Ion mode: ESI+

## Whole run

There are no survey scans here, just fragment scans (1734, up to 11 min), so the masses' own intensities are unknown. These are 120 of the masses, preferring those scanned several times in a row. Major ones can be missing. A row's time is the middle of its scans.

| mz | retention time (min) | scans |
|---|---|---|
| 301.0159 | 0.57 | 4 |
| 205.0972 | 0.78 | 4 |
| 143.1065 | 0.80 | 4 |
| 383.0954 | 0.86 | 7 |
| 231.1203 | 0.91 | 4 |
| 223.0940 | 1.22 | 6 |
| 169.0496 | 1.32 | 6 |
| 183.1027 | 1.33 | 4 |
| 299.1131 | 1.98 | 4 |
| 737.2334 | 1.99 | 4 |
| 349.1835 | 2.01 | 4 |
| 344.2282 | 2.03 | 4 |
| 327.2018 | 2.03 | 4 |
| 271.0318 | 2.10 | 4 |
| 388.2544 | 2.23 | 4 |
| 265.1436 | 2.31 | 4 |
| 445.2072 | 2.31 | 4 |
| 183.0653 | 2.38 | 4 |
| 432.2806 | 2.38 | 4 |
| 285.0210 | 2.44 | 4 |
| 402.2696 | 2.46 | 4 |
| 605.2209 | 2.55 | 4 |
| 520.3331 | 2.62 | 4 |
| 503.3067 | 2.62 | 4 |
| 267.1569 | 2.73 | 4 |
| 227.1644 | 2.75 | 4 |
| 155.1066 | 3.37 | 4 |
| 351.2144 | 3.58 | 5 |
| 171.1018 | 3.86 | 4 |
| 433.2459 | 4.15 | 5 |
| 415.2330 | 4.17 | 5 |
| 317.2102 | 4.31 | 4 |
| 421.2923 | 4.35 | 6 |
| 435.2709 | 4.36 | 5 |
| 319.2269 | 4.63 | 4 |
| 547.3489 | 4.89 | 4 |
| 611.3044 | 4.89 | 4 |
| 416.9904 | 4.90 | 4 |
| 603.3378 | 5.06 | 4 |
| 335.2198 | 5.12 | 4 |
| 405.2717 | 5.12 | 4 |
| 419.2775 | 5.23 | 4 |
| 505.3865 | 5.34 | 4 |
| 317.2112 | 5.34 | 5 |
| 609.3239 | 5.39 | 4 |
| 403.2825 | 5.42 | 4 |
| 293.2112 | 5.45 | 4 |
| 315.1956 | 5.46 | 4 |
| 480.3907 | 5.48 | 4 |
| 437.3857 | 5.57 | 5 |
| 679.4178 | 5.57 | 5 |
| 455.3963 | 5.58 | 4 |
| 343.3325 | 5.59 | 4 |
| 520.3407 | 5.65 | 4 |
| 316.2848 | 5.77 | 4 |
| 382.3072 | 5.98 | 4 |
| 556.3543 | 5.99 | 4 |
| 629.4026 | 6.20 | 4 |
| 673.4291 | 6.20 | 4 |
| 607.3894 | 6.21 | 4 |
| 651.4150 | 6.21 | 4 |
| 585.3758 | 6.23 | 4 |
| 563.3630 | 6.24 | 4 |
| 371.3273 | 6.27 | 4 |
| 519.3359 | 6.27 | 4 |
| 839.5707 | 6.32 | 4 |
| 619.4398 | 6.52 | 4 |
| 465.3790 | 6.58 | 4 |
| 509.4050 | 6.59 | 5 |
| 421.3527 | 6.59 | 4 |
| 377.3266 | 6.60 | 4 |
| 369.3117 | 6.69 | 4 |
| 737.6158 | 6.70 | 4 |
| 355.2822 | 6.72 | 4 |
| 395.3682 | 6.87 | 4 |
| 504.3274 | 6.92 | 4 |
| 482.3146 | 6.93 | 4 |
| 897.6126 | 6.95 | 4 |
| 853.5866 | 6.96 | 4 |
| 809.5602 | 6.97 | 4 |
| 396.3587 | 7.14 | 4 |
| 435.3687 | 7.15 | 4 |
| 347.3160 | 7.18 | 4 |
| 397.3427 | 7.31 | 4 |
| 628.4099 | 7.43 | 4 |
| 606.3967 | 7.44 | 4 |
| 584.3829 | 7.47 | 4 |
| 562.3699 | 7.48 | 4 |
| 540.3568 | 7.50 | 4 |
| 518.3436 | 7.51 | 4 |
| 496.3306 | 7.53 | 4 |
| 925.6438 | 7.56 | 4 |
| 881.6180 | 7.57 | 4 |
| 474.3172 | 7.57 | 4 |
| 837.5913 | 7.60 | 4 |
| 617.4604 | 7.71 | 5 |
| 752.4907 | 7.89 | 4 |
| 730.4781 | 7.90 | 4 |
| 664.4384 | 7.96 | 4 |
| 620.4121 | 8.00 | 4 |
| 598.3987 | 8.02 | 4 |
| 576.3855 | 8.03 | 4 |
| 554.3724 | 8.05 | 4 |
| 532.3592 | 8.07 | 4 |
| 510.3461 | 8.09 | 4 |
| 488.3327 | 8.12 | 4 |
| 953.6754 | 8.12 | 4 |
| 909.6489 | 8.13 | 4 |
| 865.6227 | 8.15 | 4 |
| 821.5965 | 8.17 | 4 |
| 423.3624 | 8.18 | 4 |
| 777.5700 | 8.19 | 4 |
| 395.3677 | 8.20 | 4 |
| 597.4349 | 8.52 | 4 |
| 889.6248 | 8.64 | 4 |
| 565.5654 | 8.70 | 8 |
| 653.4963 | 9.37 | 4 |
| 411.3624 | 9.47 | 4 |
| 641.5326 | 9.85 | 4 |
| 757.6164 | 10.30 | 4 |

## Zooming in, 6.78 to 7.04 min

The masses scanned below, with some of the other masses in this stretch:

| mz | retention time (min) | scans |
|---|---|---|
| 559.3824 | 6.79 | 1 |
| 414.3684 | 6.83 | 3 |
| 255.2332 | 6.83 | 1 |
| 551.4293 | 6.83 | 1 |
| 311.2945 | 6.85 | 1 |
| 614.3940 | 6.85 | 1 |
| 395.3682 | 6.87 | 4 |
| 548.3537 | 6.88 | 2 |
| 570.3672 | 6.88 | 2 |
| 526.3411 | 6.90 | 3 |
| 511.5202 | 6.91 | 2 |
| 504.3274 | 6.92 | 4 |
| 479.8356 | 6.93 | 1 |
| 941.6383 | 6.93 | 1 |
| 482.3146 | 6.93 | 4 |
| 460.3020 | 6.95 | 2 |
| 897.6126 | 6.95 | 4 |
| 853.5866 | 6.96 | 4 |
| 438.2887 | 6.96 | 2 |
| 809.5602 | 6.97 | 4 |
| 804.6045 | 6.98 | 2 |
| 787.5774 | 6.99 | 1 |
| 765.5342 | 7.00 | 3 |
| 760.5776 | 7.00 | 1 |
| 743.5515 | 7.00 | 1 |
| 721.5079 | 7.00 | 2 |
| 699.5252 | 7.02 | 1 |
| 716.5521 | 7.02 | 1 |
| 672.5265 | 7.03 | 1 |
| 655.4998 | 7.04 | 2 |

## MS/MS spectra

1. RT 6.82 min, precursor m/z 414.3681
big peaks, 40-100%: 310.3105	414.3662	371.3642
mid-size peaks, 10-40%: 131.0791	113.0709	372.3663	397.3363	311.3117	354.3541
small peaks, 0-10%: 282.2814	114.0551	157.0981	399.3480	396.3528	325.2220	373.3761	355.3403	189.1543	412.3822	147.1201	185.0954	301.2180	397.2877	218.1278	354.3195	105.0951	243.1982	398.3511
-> The ion is C23H48N3O3+. This scan alone may not settle the call. Confidence 0.93.
Ranked candidates for C23H47N3O3 [M+H]+: N-[2-[carbamoyl(2-hydroxyethyl)amino]ethyl]octadecanamide, CCCCCCCCCCCCCCCCCC(=O)NCCN(CCO)C(N)=O (0.11); not listed (0.89)
Peaks: 113.0709: C5H9N2O+; 114.0551: C5H8NO2+; 185.0954: C13H13O+; 310.3105: C20H40NO+; 371.3642: C22H47N2O2+; 414.3662: C23H48N3O3+ precursor

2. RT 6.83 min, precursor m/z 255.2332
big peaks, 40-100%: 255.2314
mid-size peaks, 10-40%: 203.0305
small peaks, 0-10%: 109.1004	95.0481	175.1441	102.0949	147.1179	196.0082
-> Tentative composition C16H31O2+. This scan alone may not settle the call.

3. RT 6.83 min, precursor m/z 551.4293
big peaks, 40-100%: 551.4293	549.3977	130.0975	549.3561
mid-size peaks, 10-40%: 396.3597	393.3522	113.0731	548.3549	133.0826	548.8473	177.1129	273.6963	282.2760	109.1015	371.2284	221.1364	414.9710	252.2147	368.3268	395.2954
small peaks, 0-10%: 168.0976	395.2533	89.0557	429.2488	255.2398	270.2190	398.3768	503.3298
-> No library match. No formula scored well. Small ions: 130.0975 C5H12N3O+, 109.1015 C8H13+.

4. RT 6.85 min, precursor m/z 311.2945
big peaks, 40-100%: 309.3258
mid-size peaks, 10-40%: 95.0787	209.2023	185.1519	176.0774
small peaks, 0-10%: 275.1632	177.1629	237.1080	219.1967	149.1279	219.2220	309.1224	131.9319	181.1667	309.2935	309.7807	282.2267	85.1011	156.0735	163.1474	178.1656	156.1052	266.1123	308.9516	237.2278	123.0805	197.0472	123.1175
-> Tentative composition C20H39O2+.

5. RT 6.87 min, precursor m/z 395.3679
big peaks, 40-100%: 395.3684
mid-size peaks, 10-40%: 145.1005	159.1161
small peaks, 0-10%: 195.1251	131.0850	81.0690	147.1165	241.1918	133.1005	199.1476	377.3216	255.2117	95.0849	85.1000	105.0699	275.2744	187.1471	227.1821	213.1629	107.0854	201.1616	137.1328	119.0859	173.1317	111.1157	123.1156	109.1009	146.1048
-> Tentative composition C29H47+. Confidence 0.88. Likely class: Steroids and steroid derivatives.
Ranked candidates: Ikshusterol, CCC(CCC(C)C1CCC2C3C(O)C=C4CC(O)CCC4(C)C3CCC12C)C(C)C as [M+H-2H2O]+ (0.19); Stigmast-4-ene-3,6-diol, CCC(CCC(C)C1CCC2C3CC(O)C4=CC(O)CCC4(C)C3CCC12C)C(C)C as [M+H-2H2O]+ (0.04); CCC(CCC(C)C1CCC2C3C=CC4=CC=CCC4(C)C3CCC12C)C(C)C as [M+H]+ (0.04); not listed (0.73)
Peaks: 81.0690: C6H9+; 95.0849: C7H11+; 105.0699: C8H9+; 107.0854: C8H11+; 109.1009: C8H13+; 111.1157: C8H15+; 119.0859: C9H11+; 131.0850: C10H11+; 137.1328: C10H17+; 145.1005: C11H13+; 147.1165: C11H15+; 159.1161: C12H15+; 173.1317: C13H17+; 187.1471: C14H19+; 199.1476: C15H19+; 213.1629: C16H21+; 395.3684: C29H47+ precursor

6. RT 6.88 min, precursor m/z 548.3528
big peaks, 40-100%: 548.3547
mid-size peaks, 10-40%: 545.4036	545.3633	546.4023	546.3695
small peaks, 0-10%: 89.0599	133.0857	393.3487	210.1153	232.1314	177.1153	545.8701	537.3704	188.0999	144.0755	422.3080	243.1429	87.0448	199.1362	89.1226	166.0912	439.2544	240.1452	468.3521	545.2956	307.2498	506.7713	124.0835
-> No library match. No formula scored well. Small ions: 89.0599 C4H9O2+. Commonly read as 89.0599 (polyethylene glycol unit), though other structures fit.

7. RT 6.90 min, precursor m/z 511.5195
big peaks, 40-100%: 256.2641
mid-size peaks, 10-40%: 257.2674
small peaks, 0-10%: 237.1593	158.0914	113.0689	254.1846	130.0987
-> The ion at 256.2641 would be the monomer if this is a proton-bound dimer. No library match. Candidate ion formulas, none certain: C32H67N2O2+, score 0.67. If right, neutral C32H66N2O2, [M+H]+.

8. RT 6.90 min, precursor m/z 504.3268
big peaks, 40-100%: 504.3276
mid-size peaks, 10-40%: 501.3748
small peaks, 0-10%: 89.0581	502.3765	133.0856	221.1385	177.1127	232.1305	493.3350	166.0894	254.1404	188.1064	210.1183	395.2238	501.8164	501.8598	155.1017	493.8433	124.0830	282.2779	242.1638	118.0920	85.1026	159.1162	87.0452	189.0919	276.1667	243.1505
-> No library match. No formula scored well. Small ions: 159.1162 C12H15+.

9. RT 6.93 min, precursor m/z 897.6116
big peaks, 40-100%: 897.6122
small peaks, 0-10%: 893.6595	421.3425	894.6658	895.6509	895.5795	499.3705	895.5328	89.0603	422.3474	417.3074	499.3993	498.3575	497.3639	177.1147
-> Tentative composition C44H90NaO16+. Another ion of the same compound would help confirm this.

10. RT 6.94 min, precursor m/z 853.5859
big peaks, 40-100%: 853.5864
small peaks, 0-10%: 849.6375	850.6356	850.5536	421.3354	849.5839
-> Tentative composition C42H86NaO15+. Another ion of the same compound would help confirm this.

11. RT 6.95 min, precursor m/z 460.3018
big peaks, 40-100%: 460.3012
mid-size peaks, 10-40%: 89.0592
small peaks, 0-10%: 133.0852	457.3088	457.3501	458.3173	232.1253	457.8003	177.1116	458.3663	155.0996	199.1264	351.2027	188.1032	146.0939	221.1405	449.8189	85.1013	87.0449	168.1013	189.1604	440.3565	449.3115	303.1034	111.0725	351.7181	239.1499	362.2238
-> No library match. No formula scored well. Small ions: 89.0592 C4H9O2+, 85.1013 C6H13+. Commonly read as 89.0592 (polyethylene glycol unit), though other structures fit.

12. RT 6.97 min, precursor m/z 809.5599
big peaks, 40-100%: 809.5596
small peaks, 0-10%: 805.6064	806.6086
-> Tentative composition C40H82NaO14+. Another ion of the same compound would help confirm this.

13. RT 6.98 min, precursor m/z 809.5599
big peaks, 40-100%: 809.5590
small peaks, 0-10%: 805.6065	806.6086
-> Tentative composition C40H82NaO14+. Another ion of the same compound would help confirm this.

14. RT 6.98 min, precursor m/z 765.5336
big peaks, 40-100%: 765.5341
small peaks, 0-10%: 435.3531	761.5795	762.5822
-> Tentative composition C38H78NaO13+. Another ion of the same compound would help confirm this.

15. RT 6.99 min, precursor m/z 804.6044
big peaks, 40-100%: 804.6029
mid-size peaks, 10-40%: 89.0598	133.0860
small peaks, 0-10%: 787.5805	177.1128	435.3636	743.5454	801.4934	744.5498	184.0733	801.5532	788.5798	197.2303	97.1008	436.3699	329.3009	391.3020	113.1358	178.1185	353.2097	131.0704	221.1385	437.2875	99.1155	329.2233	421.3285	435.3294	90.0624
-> Ion C40H86NO14+, likely [M+NH4]+ of C40H82O14; structure open. Confidence 0.74.
Ranked candidates for C40H82O14 [M+NH4]+: CCCCCCCCCCCCCCOCCOCCOCCOCCOCCOCCOCCOCCOCCOCCOCCOCCOCCO (0.40); not listed (0.60)
Peaks: 89.0598: C4H9O2+; 97.1008: C7H13+; 131.0704: C6H11O3+; 221.1385: C10H21O5+; 353.2097: C23H29O3+; 435.3294: C23H47O7+; 435.3636: C31H47O+; 437.2875: C25H41O6+; 787.5805: C40H83O14+; 804.6029: C40H86NO14+ precursor

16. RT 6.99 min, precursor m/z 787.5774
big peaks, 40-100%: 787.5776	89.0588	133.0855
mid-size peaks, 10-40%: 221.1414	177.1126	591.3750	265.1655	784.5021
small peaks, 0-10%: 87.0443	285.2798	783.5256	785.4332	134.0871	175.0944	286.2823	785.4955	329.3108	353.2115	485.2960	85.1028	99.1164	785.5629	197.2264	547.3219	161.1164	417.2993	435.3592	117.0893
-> Comes out with scan 15, and together they fit one molecule, C40H82O14, as [M+NH4]+ there and [M+H]+ here. That would make the ion C40H83O14+.
Ranked candidates for C40H82O14 [M+H]+: CCCCCCCCCCCCCCOCCOCCOCCOCCOCCOCCOCCOCCOCCOCCOCCOCCOCCO (0.25); not listed (0.75)
Peaks: 87.0443: C4H7O2+; 89.0588: C4H9O2+; 99.1164: C7H15+; 161.1164: C8H17O3+; 197.2264: C14H29+; 265.1655: C12H25O6+; 285.2798: C18H37O2+; 353.2115: C23H29O3+; 417.2993: C26H41O4+; 485.2960: C22H45O11+; 787.5776: C40H83O14+ precursor

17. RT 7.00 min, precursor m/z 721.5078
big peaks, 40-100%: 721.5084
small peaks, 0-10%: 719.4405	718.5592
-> Tentative composition C36H74NaO12+. Another ion of the same compound would help confirm this.

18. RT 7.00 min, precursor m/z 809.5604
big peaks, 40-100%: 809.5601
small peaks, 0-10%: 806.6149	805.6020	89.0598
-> Elutes with scan 15, and together they fit one molecule, C40H82O14, as [M+NH4]+ there and [M+Na]+ here. The ion is then C40H82NaO14+.

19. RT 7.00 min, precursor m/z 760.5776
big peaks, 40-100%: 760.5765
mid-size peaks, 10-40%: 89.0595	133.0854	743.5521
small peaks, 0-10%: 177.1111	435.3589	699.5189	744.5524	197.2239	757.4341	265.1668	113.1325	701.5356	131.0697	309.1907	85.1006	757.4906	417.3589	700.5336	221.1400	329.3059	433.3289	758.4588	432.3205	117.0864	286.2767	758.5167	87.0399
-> [M+NH4]+ of C38H78O13; a weak lead is CCCCCCCCCCCCCCOCCOCCOCCOCCOCCOCCOCCOCCOCCOCCOCCOCCO or something close to it. Confidence 0.51. Likely class: Organooxygen compounds.
Ranked candidates for C38H78O13 [M+NH4]+: CCCCCCCCCCCCCCOCCOCCOCCOCCOCCOCCOCCOCCOCCOCCOCCOCCO (0.40); not listed (0.60)
Peaks: 85.1006: C6H13+; 89.0595: C4H9O2+; 113.1325: C8H17+; 131.0697: C6H11O3+; 265.1668: C15H23NO3+•; 309.1907: C14H29O7+; 329.3059: C20H41O3+; 743.5521: C38H79O13+; 760.5765: C38H82NO13+ precursor

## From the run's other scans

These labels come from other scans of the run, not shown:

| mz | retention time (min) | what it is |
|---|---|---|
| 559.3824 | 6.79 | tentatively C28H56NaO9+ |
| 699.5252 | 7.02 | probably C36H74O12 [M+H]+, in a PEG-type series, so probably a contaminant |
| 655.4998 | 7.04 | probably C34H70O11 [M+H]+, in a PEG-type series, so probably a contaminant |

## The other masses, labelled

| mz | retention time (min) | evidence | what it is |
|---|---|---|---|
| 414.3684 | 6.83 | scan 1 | probably C23H48N3O3+ |
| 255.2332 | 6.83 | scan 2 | tentatively C16H31O2+ |
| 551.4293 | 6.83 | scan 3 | not assigned |
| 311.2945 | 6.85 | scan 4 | tentatively C20H39O2+ |
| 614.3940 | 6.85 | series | probably an ethoxylated polymer, one of a series with steps of C2H4O |
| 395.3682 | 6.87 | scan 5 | tentatively C29H47+ |
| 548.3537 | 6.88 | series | probably an ethoxylated polymer, one of a series with steps of C2H4O |
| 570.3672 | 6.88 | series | probably an ethoxylated polymer, one of a series with steps of C2H4O |
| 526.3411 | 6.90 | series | probably an ethoxylated polymer, one of a series with steps of C2H4O |
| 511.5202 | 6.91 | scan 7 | not assigned |
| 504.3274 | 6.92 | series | probably an ethoxylated polymer, one of a series with steps of C2H4O |
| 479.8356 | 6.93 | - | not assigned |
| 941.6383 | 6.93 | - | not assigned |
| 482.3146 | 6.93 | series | probably an ethoxylated polymer, one of a series with steps of C2H4O |
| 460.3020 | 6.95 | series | probably an ethoxylated polymer, one of a series with steps of C2H4O |
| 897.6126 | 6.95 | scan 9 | tentatively C44H90NaO16+ |
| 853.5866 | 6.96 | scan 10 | tentatively C42H86NaO15+ |
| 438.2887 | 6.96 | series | probably an ethoxylated polymer, one of a series with steps of C2H4O |
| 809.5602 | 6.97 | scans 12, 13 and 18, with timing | probably [M+Na]+ of the molecule that gives 787.5774 (C40H82O14), in a PEG-type series, so probably a contaminant |
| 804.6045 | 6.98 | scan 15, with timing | probably [M+NH4]+ of the molecule that gives 787.5774 (C40H82O14), in a PEG-type series, so probably a contaminant |
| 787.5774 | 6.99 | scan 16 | probably C40H82O14 [M+H]+, in a PEG-type series, so probably a contaminant |
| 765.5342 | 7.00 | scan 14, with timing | probably [M+Na]+ of the molecule that gives 760.5776 (C38H78O13), usually a lab contaminant |
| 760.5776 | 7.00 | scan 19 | tentatively CCCCCCCCCCCCCCOCCOCCOCCOCCOCCOCCOCCOCCOCCOCCOCCOCCO or an isomer, C38H78O13 [M+NH4]+, usually a lab contaminant |
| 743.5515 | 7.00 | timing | probably [M+H]+ of the molecule that gives 760.5776 (C38H78O13), usually a lab contaminant |
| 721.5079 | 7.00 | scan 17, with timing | probably [M+Na]+ of the molecule that gives 699.5252 (C36H74O12), in a PEG-type series, so probably a contaminant |
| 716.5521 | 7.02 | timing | probably [M+NH4]+ of the molecule that gives 699.5252 (C36H74O12), in a PEG-type series, so probably a contaminant |
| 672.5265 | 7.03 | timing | probably [M+NH4]+ of the molecule that gives 655.4998 (C34H70O11), in a PEG-type series, so probably a contaminant |

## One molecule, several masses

- At 6.99 min, 3 masses probably come from one molecule, C40H82O14, in a PEG-type series, so probably a contaminant: 787.5774 [M+H]+, 809.5602 [M+Na]+ and 804.6045 [M+NH4]+.
- At 7.00 min, 3 masses probably come from one molecule, tentatively CCCCCCCCCCCCCCOCCOCCOCCOCCOCCOCCOCCOCCOCCOCCOCCOCCO or an isomer (C38H78O13), usually a lab contaminant: 760.5776 [M+NH4]+, 743.5515 [M+H]+ and 765.5342 [M+Na]+.
- At 7.02 min, 3 masses probably come from one molecule, C36H74O12, in a PEG-type series, so probably a contaminant: 699.5252 [M+H]+, 721.5079 [M+Na]+ and 716.5521 [M+NH4]+.
- At 7.04 min, 2 masses probably come from one molecule, C34H70O11, in a PEG-type series, so probably a contaminant: 655.4998 [M+H]+ and 672.5265 [M+NH4]+.